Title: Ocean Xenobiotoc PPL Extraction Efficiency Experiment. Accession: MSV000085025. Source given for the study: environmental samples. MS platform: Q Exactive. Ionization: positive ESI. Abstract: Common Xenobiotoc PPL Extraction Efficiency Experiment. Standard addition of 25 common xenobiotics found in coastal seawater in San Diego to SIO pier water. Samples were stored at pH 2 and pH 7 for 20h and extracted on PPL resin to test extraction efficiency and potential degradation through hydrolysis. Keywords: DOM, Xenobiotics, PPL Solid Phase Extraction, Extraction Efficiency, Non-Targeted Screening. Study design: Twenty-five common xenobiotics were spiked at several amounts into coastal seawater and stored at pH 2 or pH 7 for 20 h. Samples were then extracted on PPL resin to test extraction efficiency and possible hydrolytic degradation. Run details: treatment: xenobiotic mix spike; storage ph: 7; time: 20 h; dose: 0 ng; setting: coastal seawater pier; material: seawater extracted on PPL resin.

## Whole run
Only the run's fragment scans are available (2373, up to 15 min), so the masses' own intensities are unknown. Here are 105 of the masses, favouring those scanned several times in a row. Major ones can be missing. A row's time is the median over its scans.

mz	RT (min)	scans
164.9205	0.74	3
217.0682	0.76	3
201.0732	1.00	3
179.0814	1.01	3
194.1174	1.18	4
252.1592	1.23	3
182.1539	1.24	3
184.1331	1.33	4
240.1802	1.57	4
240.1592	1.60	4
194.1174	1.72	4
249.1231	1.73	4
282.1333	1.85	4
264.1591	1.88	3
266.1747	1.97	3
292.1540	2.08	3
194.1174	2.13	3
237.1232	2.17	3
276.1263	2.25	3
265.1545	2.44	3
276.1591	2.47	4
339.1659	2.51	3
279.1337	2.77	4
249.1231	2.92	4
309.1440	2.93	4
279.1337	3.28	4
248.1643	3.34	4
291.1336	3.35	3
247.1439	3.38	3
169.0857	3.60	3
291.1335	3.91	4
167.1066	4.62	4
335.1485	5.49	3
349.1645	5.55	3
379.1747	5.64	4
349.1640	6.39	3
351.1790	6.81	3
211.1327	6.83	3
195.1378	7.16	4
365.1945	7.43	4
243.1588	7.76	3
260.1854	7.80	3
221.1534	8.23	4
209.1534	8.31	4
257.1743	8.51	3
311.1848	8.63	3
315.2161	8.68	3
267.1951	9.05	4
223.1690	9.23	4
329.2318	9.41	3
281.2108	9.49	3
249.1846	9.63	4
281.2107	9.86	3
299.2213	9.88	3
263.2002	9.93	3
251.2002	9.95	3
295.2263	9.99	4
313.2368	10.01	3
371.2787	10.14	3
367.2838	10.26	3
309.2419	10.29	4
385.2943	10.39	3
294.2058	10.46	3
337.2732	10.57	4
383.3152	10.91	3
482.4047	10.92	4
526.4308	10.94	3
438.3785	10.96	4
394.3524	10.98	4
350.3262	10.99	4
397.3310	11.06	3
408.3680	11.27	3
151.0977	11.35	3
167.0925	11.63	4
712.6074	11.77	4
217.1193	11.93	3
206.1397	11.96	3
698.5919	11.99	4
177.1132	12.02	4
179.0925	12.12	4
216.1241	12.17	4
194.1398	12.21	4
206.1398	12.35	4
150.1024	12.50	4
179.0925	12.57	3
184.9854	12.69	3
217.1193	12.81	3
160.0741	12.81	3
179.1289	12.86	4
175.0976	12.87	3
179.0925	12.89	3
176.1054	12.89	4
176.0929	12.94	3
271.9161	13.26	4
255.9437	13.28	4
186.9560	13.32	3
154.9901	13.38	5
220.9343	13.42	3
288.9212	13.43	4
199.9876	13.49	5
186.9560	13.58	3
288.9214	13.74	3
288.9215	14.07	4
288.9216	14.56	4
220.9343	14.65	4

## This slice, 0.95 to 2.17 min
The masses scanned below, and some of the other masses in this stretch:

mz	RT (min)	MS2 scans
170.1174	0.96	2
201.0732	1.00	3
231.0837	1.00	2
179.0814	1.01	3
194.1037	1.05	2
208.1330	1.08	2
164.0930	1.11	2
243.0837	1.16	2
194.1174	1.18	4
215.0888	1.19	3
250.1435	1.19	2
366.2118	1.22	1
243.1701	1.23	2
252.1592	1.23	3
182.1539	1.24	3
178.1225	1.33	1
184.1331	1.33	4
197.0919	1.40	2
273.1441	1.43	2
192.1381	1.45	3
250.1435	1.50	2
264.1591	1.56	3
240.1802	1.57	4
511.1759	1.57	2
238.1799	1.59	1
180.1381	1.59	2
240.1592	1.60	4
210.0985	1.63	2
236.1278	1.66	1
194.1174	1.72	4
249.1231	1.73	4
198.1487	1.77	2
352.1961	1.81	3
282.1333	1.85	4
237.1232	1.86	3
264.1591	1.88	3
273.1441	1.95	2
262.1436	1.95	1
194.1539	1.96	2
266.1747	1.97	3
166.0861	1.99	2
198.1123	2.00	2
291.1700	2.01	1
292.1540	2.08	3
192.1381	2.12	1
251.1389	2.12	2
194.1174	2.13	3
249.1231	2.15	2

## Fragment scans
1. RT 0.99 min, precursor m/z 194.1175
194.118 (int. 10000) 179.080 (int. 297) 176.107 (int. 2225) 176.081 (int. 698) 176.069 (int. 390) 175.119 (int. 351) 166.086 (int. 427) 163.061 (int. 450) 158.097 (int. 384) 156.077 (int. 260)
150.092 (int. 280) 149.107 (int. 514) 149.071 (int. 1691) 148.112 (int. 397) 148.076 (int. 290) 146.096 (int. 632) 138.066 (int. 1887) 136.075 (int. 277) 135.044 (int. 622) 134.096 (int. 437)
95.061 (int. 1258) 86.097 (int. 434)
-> C11H16NO2+; most likely C11H15NO2 as [M+H]+. No structure assigned.

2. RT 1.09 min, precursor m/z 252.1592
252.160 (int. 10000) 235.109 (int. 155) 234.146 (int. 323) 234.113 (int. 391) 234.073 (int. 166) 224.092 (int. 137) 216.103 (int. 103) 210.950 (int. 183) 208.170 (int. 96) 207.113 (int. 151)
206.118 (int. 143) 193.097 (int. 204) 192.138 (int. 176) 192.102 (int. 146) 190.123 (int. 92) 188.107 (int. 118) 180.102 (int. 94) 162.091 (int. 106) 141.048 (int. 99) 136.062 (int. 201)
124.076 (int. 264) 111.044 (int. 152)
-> Best ion formula, uncertain: C14H22NO3+.

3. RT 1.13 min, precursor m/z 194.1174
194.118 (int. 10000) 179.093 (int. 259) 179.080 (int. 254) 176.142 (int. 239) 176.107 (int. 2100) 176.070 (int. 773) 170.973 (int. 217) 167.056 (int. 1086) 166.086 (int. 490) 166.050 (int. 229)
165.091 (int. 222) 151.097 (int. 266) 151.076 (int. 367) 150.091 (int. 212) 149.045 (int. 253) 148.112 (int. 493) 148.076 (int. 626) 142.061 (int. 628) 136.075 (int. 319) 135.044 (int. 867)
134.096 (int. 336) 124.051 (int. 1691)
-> C11H16NO2+; most likely C11H15NO2 as [M+H]+. No structure assigned. (p = 0.73).
Peak formulas, by exact mass:
- 194.118 precursor
- 176.107 C11H14NO+ loss of H2O
- 166.086 C9H12NO2+ loss of C2H4
- 165.091 C10H13O2+ loss of CH3N
- 151.076 C9H11O2+ loss of C2H5N
- 150.091 C9H12NO+ loss of C2H4O
- 148.112 C10H14N+ loss of CH2O2
- 148.076 C9H10NO+ loss of C2H6O
- 136.075 C8H10NO+ loss of C3H6O
- 135.044 C8H7O2+ loss of C3H9N
- 134.096 C9H12N+ loss of C2H4O2

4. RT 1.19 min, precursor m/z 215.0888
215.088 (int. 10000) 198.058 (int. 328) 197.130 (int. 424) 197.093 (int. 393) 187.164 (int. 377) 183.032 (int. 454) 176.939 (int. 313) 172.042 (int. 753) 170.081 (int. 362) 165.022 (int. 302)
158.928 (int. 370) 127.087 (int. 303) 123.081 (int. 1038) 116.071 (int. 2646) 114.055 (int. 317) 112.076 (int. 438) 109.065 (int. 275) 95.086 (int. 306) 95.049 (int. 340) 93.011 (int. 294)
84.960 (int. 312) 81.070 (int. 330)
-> Best ion formula, uncertain: C8H16NaO5+. A better scan would help confirm this.

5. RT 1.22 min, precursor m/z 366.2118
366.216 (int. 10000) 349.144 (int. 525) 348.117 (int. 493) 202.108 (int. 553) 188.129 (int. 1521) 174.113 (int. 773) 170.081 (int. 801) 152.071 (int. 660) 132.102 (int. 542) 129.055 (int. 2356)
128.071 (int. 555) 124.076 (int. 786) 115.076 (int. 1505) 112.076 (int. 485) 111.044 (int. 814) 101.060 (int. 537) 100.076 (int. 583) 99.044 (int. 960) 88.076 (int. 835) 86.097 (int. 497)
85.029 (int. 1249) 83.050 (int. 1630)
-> Candidate ion formulas, none certain: C16H32NO8+, score 0.86. If C16H32NO8+: peaks explained: 202.108 C9H16NO4+, 188.129 C9H18NO3+, 174.113 C8H16NO3+, 170.081 C8H12NO3+, 152.071 C8H10NO2+, 129.055 C6H9O3+, 115.076 C6H11O2+, 111.044 C6H7O2+, 101.060 C5H9O2+, 99.044 C5H7O2+, 85.029 C4H5O2+, 83.050 C5H7O+.

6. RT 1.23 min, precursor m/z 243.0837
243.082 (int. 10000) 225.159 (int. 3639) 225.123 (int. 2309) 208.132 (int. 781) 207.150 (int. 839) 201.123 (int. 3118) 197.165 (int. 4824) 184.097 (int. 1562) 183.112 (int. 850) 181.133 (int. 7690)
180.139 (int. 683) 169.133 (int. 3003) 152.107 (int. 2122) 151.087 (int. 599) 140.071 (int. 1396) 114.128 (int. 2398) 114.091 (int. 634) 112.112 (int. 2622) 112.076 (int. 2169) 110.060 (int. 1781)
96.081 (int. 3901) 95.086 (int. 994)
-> Low-mass fragments fit 151.087 C8H11N2O+, 140.071 C7H10NO2+, 112.076 C6H10NO+, 110.060 C6H8NO+.

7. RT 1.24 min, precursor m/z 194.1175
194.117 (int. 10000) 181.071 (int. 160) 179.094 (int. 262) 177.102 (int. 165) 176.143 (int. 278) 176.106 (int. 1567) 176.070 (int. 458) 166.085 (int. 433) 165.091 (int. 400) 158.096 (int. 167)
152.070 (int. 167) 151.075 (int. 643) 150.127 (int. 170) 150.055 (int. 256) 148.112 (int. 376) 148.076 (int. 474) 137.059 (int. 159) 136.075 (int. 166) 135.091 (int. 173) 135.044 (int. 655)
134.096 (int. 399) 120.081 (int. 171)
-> C11H16NO2+; most likely C11H15NO2 as [M+H]+. No structure assigned. (p = 0.72).
Peak formulas, by exact mass:
- 194.117 precursor
- 179.094 C10H13NO2+•
- 165.091 C10H13O2+ loss of CH3N
- 152.070 C8H10NO2+ loss of C3H6
- 151.075 C9H11O2+ loss of C2H5N
- 150.055 C8H8NO2+ loss of C3H8
- 148.112 C10H14N+ loss of CH2O2
- 148.076 C9H10NO+ loss of C2H6O
- 136.075 C8H10NO+ loss of C3H6O
- 135.044 C8H7O2+ loss of C3H9N
- 134.096 C9H12N+ loss of C2H4O2
- 120.081 C8H10N+ loss of C3H6O2

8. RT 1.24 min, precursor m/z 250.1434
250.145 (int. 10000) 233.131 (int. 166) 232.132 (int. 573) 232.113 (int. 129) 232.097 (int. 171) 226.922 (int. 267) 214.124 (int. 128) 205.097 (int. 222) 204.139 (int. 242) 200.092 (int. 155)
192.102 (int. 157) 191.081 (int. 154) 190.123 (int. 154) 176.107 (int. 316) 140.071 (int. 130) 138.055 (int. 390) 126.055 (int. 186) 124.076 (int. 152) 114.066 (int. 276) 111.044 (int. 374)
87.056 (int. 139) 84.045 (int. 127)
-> Composition C14H20NO3+; not identified further. (p = 0.92).
Peak formulas, by exact mass:
- 250.145 precursor
- 214.124 C14H16NO+ loss of 2 H2O
- 204.139 C13H18NO+ loss of CH2O2
- 192.102 C11H14NO2+ loss of C3H6O
- 190.123 C12H16NO+ loss of C2H4O2
- 176.107 C11H14NO+ loss of C3H6O2
- 140.071 C7H10NO2+
- 138.055 C7H8NO2+
- 126.055 C6H8NO2+
- 124.076 C7H10NO+
- 111.044 C6H7O2+
- 84.045 C4H6NO+

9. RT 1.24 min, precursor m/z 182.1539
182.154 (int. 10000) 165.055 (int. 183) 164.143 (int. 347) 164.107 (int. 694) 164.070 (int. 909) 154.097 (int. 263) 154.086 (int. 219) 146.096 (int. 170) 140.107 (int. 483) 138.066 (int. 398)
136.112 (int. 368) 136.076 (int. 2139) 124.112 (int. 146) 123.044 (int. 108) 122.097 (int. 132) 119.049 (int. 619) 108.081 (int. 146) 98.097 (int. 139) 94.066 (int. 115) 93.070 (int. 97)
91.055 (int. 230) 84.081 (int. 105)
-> Mass differences fit H2O to 164.143, C3H6 to 140.107, C2H6O to 136.112. Low-mass fragments fit 164.143 C11H18N+, 136.112 C9H14N+, 124.112 C8H14N+, 122.097 C8H12N+, 108.081 C7H10N+, 98.097 C6H12N+, 94.066 C6H8N+.

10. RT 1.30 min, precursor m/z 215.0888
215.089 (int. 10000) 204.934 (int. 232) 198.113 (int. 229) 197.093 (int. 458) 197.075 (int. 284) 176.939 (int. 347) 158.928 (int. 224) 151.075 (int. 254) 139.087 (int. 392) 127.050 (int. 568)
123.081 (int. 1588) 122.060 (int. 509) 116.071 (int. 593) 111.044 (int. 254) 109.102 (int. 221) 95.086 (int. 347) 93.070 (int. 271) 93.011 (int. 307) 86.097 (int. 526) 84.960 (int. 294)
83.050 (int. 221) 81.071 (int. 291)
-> Low-mass fragments fit 139.087 C7H11N2O+, 122.060 C7H8NO+.

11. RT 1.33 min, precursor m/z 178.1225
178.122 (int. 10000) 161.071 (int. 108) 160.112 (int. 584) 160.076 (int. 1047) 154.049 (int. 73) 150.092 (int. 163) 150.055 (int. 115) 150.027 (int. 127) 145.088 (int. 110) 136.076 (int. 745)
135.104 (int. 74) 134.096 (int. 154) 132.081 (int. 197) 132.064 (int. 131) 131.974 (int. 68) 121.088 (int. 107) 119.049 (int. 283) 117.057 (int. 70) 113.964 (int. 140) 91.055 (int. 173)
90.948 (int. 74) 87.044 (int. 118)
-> C11H16NO+; most likely C11H15NO as [M+H]+. No structure assigned. (p = 0.79).
Peak formulas, by exact mass:
- 178.122 precursor
- 160.112 C11H14N+ loss of H2O
- 150.092 C9H12NO+ loss of C2H4
- 145.088 C10H11N+•
- 136.076 C8H10NO+ loss of C3H6
- 134.096 C9H12N+ loss of C2H4O
- 132.081 C9H10N+ loss of C2H6O
- 119.049 C8H7O+ loss of C3H9N
- 91.055 C7H7+ loss of C4H9NO
Structure candidates for C11H15NO [M+H]+, most likely first:
- 4-(5-ethyl-2-pyridinyl)butan-2-one, CCc1ccc(CCC(C)=O)nc1 (0.11)
- something else (0.89)

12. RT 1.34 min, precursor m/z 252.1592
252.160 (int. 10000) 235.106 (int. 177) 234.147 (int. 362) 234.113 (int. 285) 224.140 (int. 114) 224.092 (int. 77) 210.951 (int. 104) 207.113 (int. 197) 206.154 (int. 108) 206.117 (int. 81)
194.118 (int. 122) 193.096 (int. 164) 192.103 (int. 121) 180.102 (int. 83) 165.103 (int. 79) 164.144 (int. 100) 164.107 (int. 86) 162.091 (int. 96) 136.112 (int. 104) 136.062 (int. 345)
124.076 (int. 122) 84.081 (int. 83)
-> Best ion formula, uncertain: C14H22NO3+.

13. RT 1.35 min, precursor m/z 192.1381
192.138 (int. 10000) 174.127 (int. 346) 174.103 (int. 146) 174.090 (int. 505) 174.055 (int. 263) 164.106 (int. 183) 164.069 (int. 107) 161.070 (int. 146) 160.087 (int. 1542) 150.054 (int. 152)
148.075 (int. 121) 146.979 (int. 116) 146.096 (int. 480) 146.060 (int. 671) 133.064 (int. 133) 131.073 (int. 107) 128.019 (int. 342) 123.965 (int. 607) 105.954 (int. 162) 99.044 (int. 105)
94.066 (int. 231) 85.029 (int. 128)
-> Best ion formula, uncertain: C12H18NO+. The call may need more than this one scan.

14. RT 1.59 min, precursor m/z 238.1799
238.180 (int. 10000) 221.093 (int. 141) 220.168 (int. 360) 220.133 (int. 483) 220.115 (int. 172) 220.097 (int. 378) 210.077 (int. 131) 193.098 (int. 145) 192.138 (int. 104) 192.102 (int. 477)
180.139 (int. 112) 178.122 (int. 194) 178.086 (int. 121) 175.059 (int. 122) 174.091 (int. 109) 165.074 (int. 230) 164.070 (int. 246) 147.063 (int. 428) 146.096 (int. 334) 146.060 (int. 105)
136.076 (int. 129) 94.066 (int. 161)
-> Best ion formula, uncertain: C14H24NO2+.

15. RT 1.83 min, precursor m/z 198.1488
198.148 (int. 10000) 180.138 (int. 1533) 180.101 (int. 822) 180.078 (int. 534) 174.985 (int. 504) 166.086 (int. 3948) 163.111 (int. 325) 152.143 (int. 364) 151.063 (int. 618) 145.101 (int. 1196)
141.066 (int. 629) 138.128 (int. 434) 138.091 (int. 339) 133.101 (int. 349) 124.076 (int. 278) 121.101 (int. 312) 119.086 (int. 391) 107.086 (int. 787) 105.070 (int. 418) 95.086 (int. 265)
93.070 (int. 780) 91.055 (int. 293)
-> Composition C11H20NO2+; not identified further. A better scan would help confirm this.

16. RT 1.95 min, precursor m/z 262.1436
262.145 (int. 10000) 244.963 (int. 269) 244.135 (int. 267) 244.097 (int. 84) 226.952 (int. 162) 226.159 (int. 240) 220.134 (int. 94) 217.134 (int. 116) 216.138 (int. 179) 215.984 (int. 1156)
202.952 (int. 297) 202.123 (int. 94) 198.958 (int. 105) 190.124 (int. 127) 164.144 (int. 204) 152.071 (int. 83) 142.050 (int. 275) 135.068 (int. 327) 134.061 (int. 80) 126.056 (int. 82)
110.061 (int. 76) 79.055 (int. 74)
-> Best ion formula, uncertain: C15H20NO3+.

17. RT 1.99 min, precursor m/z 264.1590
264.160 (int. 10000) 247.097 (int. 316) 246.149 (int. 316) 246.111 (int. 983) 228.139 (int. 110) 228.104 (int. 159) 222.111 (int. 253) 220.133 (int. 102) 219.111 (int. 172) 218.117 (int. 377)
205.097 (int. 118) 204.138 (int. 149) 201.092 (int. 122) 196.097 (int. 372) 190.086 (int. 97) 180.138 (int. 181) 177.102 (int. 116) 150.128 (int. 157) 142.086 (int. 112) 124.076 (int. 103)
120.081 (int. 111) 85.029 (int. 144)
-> Composition C15H22NO3+; not identified further.

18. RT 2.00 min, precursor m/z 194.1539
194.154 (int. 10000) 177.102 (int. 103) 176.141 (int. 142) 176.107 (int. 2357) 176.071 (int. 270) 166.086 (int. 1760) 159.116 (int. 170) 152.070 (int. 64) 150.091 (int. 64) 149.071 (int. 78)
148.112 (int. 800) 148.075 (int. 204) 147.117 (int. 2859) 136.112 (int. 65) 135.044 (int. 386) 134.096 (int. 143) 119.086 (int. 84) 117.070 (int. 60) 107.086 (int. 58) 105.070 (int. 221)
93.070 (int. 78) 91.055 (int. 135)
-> C12H20NO+; most likely C12H19NO as [M+H]+. No structure assigned.

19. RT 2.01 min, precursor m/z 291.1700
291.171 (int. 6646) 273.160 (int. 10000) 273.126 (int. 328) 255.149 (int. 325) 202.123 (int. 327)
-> Tentatively Procaterol, CCC(NC(C)C)C(O)c1ccc(O)c2nc(O)ccc12 or a related isomer (C16H22N2O3, [M+H]+). (p = 0.63).
Peak formulas, by exact mass:
- 291.171 precursor
- 273.160 C16H21N2O2+ loss of H2O
Structure candidates for C16H22N2O3 [M+H]+, most likely first:
- Procaterol, CCC(NC(C)C)C(O)c1ccc(O)c2nc(O)ccc12 (0.39)
- CC1CC23NC4CCN2C(=O)CCC32C(CC(=O)C42)C1O (in silico) (0.03)
- something else (0.58)

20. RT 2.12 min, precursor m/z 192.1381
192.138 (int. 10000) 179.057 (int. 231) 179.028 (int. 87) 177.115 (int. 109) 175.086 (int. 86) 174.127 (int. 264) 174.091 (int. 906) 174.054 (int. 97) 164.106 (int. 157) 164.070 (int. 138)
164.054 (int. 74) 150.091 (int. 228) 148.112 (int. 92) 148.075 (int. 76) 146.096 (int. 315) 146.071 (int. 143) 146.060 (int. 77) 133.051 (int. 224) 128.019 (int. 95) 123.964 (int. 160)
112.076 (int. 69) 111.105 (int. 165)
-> C12H18NO+; most likely C12H17NO as [M+H]+. No structure assigned.

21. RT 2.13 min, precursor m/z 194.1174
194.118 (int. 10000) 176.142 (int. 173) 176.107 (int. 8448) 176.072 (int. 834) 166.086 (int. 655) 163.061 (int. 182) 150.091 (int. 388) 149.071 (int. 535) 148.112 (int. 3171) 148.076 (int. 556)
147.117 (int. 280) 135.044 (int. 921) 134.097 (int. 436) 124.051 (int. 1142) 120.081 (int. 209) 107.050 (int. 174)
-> C11H16NO2+; most likely C11H15NO2 as [M+H]+. No structure assigned. (p = 0.90).
Peak formulas, by exact mass:
- 194.118 precursor
- 176.107 C11H14NO+ loss of H2O
- 166.086 C9H12NO2+ loss of C2H4
- 150.091 C9H12NO+ loss of C2H4O
- 148.112 C10H14N+ loss of CH2O2
- 148.076 C9H10NO+ loss of C2H6O
- 135.044 C8H7O2+ loss of C3H9N
- 134.097 C9H12N+ loss of C2H4O2

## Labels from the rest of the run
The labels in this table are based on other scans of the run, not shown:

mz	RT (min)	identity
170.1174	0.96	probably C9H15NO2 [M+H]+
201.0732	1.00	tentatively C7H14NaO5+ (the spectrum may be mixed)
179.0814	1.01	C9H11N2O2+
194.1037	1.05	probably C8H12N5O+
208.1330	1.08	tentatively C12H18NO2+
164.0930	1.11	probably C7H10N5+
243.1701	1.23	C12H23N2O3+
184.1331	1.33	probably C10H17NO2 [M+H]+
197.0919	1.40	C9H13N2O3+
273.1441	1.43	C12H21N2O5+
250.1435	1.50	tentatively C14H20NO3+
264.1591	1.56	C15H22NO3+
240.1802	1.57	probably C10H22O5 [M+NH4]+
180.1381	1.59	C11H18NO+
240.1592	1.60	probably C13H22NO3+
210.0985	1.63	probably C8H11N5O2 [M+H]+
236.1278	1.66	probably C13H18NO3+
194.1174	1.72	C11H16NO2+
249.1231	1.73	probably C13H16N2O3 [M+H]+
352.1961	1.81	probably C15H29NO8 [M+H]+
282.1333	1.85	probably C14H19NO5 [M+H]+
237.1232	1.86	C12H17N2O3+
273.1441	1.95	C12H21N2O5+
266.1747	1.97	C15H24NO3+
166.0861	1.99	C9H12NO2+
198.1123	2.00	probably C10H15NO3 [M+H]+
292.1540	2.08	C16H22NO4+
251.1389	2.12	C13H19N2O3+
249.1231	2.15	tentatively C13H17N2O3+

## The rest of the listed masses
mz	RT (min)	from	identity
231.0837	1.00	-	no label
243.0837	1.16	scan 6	no label
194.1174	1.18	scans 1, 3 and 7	probably C11H15NO2 [M+H]+
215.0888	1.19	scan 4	tentatively C8H16NaO5+
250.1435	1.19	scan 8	C14H20NO3+
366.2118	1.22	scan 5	no label
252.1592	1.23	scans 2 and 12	tentatively C14H22NO3+
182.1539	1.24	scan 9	no label
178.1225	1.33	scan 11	probably C11H15NO [M+H]+
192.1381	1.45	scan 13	tentatively C12H18NO+
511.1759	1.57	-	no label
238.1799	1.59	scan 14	tentatively C14H24NO2+
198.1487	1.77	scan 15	probably C11H20NO2+
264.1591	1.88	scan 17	probably C15H22NO3+
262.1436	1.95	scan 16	tentatively C15H20NO3+
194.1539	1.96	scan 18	probably C12H19NO [M+H]+
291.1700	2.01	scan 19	tentatively Procaterol or an isomer, C16H22N2O3 [M+H]+
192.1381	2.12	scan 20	probably C12H17NO [M+H]+
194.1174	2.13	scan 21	probably C11H15NO2 [M+H]+